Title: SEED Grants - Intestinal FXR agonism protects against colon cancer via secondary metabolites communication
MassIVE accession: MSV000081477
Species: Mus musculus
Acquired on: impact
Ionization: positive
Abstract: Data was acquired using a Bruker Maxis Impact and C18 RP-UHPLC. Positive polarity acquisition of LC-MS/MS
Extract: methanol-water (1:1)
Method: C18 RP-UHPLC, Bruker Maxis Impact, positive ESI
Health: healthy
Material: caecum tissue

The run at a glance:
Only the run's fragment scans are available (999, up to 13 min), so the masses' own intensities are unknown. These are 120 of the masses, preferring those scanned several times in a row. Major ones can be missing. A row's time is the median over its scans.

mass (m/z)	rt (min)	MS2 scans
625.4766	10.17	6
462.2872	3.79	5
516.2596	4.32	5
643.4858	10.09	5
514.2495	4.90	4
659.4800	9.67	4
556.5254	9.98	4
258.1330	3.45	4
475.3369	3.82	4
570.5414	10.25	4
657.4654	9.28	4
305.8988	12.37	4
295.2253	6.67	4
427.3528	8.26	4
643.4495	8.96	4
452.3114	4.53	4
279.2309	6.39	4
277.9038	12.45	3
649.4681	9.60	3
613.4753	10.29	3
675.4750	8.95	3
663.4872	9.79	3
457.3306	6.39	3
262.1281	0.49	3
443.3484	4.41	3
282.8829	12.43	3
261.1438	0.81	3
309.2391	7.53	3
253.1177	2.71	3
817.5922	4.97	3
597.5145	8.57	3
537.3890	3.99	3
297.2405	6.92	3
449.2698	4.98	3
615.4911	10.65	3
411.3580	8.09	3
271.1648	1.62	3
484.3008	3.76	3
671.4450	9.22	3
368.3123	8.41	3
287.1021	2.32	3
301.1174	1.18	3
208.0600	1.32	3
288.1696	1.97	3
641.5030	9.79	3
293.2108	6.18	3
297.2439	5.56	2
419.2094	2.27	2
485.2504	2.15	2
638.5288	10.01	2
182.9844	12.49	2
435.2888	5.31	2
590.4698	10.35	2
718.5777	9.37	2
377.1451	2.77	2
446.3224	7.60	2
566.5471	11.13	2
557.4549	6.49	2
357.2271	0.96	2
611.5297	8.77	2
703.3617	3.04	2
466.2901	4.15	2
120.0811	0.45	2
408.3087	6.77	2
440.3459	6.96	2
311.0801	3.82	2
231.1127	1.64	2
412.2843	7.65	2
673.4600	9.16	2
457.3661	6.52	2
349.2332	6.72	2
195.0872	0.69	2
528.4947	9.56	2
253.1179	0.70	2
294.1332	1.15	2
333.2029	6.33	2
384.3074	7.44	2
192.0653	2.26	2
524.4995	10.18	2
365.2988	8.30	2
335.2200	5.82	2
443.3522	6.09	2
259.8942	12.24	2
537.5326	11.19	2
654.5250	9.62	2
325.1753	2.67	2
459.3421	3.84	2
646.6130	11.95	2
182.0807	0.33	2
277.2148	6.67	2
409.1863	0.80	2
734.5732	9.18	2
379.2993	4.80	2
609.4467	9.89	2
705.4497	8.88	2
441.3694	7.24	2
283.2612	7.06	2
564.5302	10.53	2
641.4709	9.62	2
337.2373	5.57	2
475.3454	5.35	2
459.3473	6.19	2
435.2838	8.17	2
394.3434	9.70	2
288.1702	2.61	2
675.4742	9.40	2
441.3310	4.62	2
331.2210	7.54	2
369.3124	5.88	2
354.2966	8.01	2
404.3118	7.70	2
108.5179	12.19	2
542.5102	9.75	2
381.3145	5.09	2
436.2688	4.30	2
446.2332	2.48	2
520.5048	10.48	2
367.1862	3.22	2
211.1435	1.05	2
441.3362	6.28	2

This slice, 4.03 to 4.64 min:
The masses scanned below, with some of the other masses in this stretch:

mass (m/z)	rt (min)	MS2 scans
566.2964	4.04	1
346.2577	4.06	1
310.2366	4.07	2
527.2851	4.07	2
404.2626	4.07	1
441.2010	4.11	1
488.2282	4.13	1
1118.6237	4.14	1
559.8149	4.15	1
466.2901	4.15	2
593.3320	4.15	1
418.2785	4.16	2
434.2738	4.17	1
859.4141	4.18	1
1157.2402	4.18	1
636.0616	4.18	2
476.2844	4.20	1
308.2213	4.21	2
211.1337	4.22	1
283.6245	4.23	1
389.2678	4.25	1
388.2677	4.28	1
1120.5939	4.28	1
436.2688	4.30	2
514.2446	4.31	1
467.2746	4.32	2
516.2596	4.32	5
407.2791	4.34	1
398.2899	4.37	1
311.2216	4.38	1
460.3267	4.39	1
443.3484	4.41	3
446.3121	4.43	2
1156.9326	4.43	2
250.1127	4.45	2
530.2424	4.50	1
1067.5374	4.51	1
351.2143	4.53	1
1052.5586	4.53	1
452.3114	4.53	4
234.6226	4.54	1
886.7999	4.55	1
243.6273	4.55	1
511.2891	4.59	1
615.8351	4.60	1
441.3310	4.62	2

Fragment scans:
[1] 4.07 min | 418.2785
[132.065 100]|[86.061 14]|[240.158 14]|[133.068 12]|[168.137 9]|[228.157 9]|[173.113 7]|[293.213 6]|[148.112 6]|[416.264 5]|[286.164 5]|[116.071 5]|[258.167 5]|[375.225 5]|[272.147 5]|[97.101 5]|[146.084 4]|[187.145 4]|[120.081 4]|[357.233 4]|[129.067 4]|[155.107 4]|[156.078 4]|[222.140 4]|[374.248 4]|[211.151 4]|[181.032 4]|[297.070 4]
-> Best ion formula, uncertain: C21H40NO7+. A better scan would help confirm this.
Annotated peaks: 86.061 C4H8NO+; 97.101 C7H13+; 116.071 C5H10NO2+; 120.081 C8H10N+; 132.065 C5H10NO3+; 148.112 C10H14N+; 168.137 C10H18NO+; 228.157 C12H22NO3+; 240.158 C13H22NO3+; 258.167 C13H24NO4+; 272.147 C13H22NO5+; 286.164 C14H24NO5+; 293.213 C18H29O3+

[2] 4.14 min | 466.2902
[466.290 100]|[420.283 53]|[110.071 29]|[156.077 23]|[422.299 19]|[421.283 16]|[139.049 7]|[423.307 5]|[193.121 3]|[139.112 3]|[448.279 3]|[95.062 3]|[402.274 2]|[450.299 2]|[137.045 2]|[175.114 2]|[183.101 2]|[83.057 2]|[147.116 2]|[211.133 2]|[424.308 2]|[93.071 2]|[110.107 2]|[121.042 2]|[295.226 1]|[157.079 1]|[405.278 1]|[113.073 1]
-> Best ion formula, uncertain: C24H40N3O6+.
Annotated peaks: 95.062 C5H7N2+; 110.071 C5H8N3+; 139.049 C6H7N2O2+; 139.112 C9H15O+; 156.077 C6H10N3O2+; 193.121 C12H17O2+; 402.274 C23H36N3O3+ loss of CH2O2 + H2O; 420.283 C23H38N3O4+ loss of CH2O2; 422.299 C23H40N3O4+ loss of CO2; 448.279 C24H38N3O5+ loss of H2O; 466.290 precursor

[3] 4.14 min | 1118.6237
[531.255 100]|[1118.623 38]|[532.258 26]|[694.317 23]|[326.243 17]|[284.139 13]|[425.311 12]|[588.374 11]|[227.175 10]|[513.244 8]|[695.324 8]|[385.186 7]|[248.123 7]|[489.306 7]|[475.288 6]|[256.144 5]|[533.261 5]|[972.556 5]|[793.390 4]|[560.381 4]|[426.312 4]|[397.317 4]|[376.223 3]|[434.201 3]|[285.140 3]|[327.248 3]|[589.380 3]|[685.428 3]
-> Best ion formula, uncertain: C56H84N11O13+. Much of the strong signal is not assigned to this ion.

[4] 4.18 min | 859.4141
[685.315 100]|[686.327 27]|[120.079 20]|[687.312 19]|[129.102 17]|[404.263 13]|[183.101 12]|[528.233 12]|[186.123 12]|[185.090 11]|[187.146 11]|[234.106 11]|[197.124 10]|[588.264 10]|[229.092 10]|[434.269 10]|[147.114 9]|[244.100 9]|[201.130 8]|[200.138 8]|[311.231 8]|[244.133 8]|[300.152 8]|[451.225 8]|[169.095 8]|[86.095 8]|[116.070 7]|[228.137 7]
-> Small ions: 116.070 C5H10NO2+, 86.095 C5H12N+.

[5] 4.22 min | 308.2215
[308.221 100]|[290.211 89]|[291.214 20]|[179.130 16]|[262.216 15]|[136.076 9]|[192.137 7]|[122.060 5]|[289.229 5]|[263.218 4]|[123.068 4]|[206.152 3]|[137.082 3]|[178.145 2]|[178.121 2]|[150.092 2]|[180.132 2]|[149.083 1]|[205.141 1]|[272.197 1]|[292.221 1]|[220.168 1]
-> C18H30NO3+; most likely C18H29NO3 as [M+H]+. No structure assigned. Likely class: Pyridines and derivatives.
Annotated peaks: 122.060 C7H8NO+; 136.076 C8H10NO+; 192.137 C12H18NO+; 262.216 C17H28NO+ loss of CH2O2; 290.211 C18H28NO2+ loss of H2O; 308.221 precursor

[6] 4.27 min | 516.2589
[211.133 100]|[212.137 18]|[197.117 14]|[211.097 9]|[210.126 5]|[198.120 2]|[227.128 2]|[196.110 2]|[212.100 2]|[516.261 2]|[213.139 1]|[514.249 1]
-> Best ion formula, uncertain: C28H38NO8+. A better scan would help confirm this.
Annotated peaks: 197.117 C11H17O3+; 210.126 C15H16N+; 211.097 C11H15O4+; 211.133 C12H19O3+; 516.261 precursor

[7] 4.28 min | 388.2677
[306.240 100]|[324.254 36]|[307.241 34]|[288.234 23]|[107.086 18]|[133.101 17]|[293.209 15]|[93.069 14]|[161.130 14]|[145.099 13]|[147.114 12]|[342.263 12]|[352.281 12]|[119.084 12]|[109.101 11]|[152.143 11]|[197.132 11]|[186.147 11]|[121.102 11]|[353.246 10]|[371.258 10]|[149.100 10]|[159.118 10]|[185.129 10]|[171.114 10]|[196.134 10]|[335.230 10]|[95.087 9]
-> Best ion formula, uncertain: C20H38NO6+.
Annotated peaks: 93.069 C7H9+; 95.087 C7H11+; 107.086 C8H11+; 109.101 C8H13+; 119.084 C9H11+; 121.102 C9H13+; 133.101 C10H13+; 145.099 C11H13+; 152.143 C10H18N+; 161.130 C12H17+; 186.147 C10H20NO2+; 196.134 C11H18NO2+; 197.132 C15H17+; 288.234 C19H30NO+; 293.209 C18H29O3+; 306.240 C19H32NO2+; 324.254 C19H34NO3+ loss of CH2O2 + H2O; 342.263 C19H36NO4+ loss of CH2O2

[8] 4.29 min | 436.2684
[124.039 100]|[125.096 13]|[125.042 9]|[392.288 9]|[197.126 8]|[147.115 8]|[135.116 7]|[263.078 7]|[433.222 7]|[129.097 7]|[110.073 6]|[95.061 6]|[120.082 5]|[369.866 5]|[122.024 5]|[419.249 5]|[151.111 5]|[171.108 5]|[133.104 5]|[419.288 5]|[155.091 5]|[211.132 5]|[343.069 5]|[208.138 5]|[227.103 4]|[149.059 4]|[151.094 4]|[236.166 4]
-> Small ions: 95.061 C5H7N2+. Ranked ion formulas (unconfirmed): C23H39N3O3P+, score 0.10.

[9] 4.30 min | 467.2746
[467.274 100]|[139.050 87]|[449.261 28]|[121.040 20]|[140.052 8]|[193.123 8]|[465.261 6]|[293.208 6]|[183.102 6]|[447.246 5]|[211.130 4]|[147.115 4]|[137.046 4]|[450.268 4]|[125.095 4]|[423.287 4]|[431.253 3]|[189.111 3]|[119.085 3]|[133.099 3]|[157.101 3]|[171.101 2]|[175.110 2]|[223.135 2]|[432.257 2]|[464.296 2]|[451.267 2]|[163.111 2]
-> Mass differences fit H2O to 449.261. Ranked ion formulas (unconfirmed): C24H39N2O7+, score 0.26.

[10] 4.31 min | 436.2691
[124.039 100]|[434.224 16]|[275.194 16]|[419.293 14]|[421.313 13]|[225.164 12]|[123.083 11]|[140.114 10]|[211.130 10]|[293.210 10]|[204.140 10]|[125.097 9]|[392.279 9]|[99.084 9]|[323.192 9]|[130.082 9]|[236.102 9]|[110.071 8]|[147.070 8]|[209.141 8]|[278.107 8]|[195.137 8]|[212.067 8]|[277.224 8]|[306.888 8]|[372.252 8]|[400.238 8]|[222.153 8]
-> Small ions: 125.097 C8H13O+. Ranked ion formulas (unconfirmed): C21H42NO6S+, score 0.11.

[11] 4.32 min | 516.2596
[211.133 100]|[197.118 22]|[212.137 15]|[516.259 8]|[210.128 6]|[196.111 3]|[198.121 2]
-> Best ion formula, uncertain: C28H38NO8+. A better scan would help confirm this.
Annotated peaks: 197.118 C11H17O3+; 210.128 C15H16N+; 211.133 C12H19O3+; 516.259 precursor

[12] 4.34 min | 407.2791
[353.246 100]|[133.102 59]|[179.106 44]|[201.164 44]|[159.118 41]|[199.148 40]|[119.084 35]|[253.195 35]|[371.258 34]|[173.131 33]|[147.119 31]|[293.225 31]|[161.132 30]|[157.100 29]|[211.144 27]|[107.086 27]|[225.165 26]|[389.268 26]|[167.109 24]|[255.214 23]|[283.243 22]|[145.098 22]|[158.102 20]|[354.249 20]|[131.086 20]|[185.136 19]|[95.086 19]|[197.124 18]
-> The ion is C24H39O5+. A better scan would help confirm this.
Annotated peaks: 95.086 C7H11+; 107.086 C8H11+; 119.084 C9H11+; 131.086 C10H11+; 133.102 C10H13+; 157.100 C12H13+; 159.118 C12H15+; 161.132 C12H17+; 173.131 C13H17+; 179.106 C11H15O2+; 199.148 C15H19+; 201.164 C15H21+; 283.243 C21H31+; 293.225 C22H29+; 353.246 C24H33O2+ loss of 3 H2O; 371.258 C24H35O3+ loss of 2 H2O; 389.268 C24H37O4+ loss of H2O

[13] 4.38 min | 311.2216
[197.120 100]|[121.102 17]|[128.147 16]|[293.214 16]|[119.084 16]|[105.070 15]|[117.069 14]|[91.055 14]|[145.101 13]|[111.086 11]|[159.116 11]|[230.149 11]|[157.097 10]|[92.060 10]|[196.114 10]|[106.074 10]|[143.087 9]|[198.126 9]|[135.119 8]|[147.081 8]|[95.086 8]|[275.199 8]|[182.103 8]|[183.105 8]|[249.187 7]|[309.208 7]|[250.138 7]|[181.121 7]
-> Mass differences fit H2O to 293.214. Small ions: 121.102 C9H13+, 95.086 C7H11+.

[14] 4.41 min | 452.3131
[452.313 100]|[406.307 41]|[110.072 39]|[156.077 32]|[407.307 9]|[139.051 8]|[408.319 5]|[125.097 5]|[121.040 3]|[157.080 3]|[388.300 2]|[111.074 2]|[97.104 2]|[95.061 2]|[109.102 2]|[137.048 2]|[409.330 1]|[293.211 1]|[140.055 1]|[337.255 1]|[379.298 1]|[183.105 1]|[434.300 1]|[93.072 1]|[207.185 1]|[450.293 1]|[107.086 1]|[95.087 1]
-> C24H42N3O5+; most likely C24H41N3O5 as [M+H]+. No structure assigned. Likely class: Carboxylic acids and derivatives.
Annotated peaks: 95.061 C5H7N2+; 110.072 C5H8N3+; 121.040 C6H5N2O+; 125.097 C8H13O+; 139.051 C6H7N2O2+; 156.077 C6H10N3O2+; 406.307 C23H40N3O3+ loss of CH2O2; 408.319 C23H42N3O3+ loss of CO2; 452.313 precursor
Structure candidates for C24H41N3O5 [M+H]+, most likely first: O=C(O)CCCCCCCCCCCCCCCCC(=O)NC(Cc1cnc[nH]1)C(=O)O (in silico) 0.12; O=C(CCCCCCCC1OC1CCCCCCCCO)NC(Cc1cnc[nH]1)C(=O)O (in silico) 0.04; something else 0.84

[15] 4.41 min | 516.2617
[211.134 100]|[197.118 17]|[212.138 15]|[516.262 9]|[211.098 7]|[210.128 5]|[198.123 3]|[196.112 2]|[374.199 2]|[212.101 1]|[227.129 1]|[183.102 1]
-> Best ion formula, uncertain: C28H38NO8+. A better scan would help confirm this.
Annotated peaks: 197.118 C11H17O3+; 210.128 C15H16N+; 516.262 precursor

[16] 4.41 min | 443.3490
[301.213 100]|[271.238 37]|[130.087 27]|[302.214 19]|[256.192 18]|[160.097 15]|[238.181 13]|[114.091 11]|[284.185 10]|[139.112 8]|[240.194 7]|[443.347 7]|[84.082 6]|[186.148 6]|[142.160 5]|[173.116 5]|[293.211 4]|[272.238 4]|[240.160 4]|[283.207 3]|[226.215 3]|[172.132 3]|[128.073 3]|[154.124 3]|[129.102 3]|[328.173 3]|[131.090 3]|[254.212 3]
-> Small ions: 142.160 C9H20N+, 84.082 C5H10N+. Ranked ion formulas (unconfirmed): C24H47N2O5+, score 0.19.

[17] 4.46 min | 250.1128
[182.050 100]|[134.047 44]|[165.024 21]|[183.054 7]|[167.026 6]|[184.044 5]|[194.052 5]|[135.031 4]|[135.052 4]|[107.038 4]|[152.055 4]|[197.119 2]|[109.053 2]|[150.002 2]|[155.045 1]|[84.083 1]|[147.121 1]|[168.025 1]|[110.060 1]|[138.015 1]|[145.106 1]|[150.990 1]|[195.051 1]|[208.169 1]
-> C11H16N5S+; most likely C11H15N5S as [M+H]+. No structure assigned. Likely class: Imidazopyrimidines.
Annotated peaks: 134.047 C5H4N5+; 165.024 C6H5N4S+ loss of C5H11N; 182.050 C6H8N5S+ loss of C5H8
Structure candidates for C11H15N5S [M+H]+, most likely first: N-(3-methylbut-2-enyl)-2-methylsulfanyl-7H-purin-6-amine, CSc1nc(NCC=C(C)C)c2[nH]cnc2n1 0.34; something else 0.66

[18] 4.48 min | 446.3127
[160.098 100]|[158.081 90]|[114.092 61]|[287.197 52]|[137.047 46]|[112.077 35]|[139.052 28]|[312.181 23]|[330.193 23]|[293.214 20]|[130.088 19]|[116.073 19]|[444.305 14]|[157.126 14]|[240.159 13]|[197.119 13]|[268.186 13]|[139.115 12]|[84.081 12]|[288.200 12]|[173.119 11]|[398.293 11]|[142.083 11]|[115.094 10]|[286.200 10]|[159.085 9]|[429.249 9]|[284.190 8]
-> Small ions: 130.088 C6H12NO2+, 112.077 C6H10NO+, 84.081 C5H10N+.

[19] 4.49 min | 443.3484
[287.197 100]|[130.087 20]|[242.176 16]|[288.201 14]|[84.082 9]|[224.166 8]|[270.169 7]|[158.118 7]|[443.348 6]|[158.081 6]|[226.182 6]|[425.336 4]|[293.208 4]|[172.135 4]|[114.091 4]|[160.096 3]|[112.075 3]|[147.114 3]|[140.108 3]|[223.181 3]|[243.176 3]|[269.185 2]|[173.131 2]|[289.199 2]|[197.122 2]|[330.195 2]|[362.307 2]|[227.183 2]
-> Small ions: 84.082 C5H10N+. Ranked ion formulas (unconfirmed): C24H47N2O5+, score 0.28.

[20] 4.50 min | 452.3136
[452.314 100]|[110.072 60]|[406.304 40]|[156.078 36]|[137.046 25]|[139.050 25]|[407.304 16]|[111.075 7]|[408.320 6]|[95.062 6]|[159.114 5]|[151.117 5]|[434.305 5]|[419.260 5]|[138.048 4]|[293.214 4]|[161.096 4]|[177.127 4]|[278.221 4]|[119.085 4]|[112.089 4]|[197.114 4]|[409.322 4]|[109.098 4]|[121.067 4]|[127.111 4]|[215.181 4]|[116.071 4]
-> C24H42N3O5+; most likely C24H41N3O5 as [M+H]+. No structure assigned. A better scan would help confirm this.
Annotated peaks: 95.062 C5H7N2+; 110.072 C5H8N3+; 116.071 C5H10NO2+; 119.085 C9H11+; 127.111 C8H15O+; 139.050 C6H7N2O2+; 159.114 C7H15N2O2+; 161.096 C11H13O+; 177.127 C12H17O+; 278.221 C16H28N3O+; 406.304 C23H40N3O3+ loss of CH2O2; 408.320 C23H42N3O3+ loss of CO2; 452.314 precursor

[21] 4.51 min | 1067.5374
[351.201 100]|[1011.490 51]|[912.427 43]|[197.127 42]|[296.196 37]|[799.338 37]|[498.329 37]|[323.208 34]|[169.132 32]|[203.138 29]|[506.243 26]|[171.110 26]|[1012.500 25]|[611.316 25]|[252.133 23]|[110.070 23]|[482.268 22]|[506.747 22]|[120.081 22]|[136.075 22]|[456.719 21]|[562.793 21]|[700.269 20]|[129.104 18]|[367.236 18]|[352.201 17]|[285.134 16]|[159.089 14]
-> Small ions: 129.104 C6H13N2O+.

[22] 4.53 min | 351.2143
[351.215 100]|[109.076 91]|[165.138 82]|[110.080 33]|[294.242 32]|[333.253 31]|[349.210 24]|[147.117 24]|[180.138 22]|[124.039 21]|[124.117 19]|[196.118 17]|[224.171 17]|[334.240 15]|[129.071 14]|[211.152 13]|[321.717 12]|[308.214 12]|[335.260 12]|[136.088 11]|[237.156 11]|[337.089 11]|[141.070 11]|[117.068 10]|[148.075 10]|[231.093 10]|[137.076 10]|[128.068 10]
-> Small ions: 109.076 C6H9N2+.

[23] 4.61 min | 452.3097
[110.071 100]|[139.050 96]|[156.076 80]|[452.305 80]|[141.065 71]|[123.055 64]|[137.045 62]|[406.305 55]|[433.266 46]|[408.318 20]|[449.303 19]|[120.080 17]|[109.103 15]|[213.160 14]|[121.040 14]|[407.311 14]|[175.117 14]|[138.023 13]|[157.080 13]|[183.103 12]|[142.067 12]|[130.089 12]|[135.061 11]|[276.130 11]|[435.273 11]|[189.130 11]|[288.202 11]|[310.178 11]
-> Best ion formula, uncertain: C24H42N3O5+.
Annotated peaks: 109.103 C8H13+; 110.071 C5H8N3+; 120.080 C8H10N+; 121.040 C6H5N2O+; 123.055 C6H7N2O+; 137.045 C4H9O5+; 139.050 C6H7N2O2+; 141.065 C6H9N2O2+; 156.076 C6H10N3O2+; 183.103 C10H15O3+; 213.160 C11H21N2O2+; 310.178 C15H24N3O4+; 406.305 C23H40N3O3+ loss of CH2O2; 408.318 C23H42N3O3+ loss of CO2

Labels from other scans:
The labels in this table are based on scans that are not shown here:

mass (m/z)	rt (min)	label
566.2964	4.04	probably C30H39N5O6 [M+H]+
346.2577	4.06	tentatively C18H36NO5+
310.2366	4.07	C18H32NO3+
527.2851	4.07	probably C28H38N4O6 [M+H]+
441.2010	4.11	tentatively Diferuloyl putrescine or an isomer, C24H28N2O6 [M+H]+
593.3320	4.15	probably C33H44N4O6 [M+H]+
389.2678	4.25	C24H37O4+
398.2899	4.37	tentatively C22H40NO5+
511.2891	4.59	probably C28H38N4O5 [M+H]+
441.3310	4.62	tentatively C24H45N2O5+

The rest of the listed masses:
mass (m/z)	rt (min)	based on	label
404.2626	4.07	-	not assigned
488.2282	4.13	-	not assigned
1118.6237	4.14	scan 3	tentatively C56H84N11O13+ (the spectrum may be mixed)
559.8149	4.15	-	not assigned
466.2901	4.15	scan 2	tentatively C24H40N3O6+
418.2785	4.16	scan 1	tentatively C21H40NO7+
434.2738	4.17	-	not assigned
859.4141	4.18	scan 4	not assigned
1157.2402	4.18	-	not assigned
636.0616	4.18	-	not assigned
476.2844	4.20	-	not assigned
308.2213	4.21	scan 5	probably C18H29NO3 [M+H]+
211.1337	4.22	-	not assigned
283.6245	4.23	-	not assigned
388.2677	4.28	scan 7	tentatively C20H38NO6+
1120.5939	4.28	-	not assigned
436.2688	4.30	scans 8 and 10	not assigned
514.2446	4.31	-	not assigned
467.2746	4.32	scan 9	not assigned
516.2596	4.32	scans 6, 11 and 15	tentatively C28H38NO8+
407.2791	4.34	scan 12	probably C24H39O5+
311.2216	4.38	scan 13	not assigned
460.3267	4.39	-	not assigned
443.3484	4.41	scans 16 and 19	not assigned
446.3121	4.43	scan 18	not assigned
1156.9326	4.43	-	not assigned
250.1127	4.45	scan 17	probably C11H15N5S [M+H]+
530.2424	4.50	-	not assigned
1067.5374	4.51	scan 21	not assigned
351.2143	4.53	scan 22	not assigned
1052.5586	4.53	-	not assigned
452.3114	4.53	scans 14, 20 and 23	probably C24H41N3O5 [M+H]+
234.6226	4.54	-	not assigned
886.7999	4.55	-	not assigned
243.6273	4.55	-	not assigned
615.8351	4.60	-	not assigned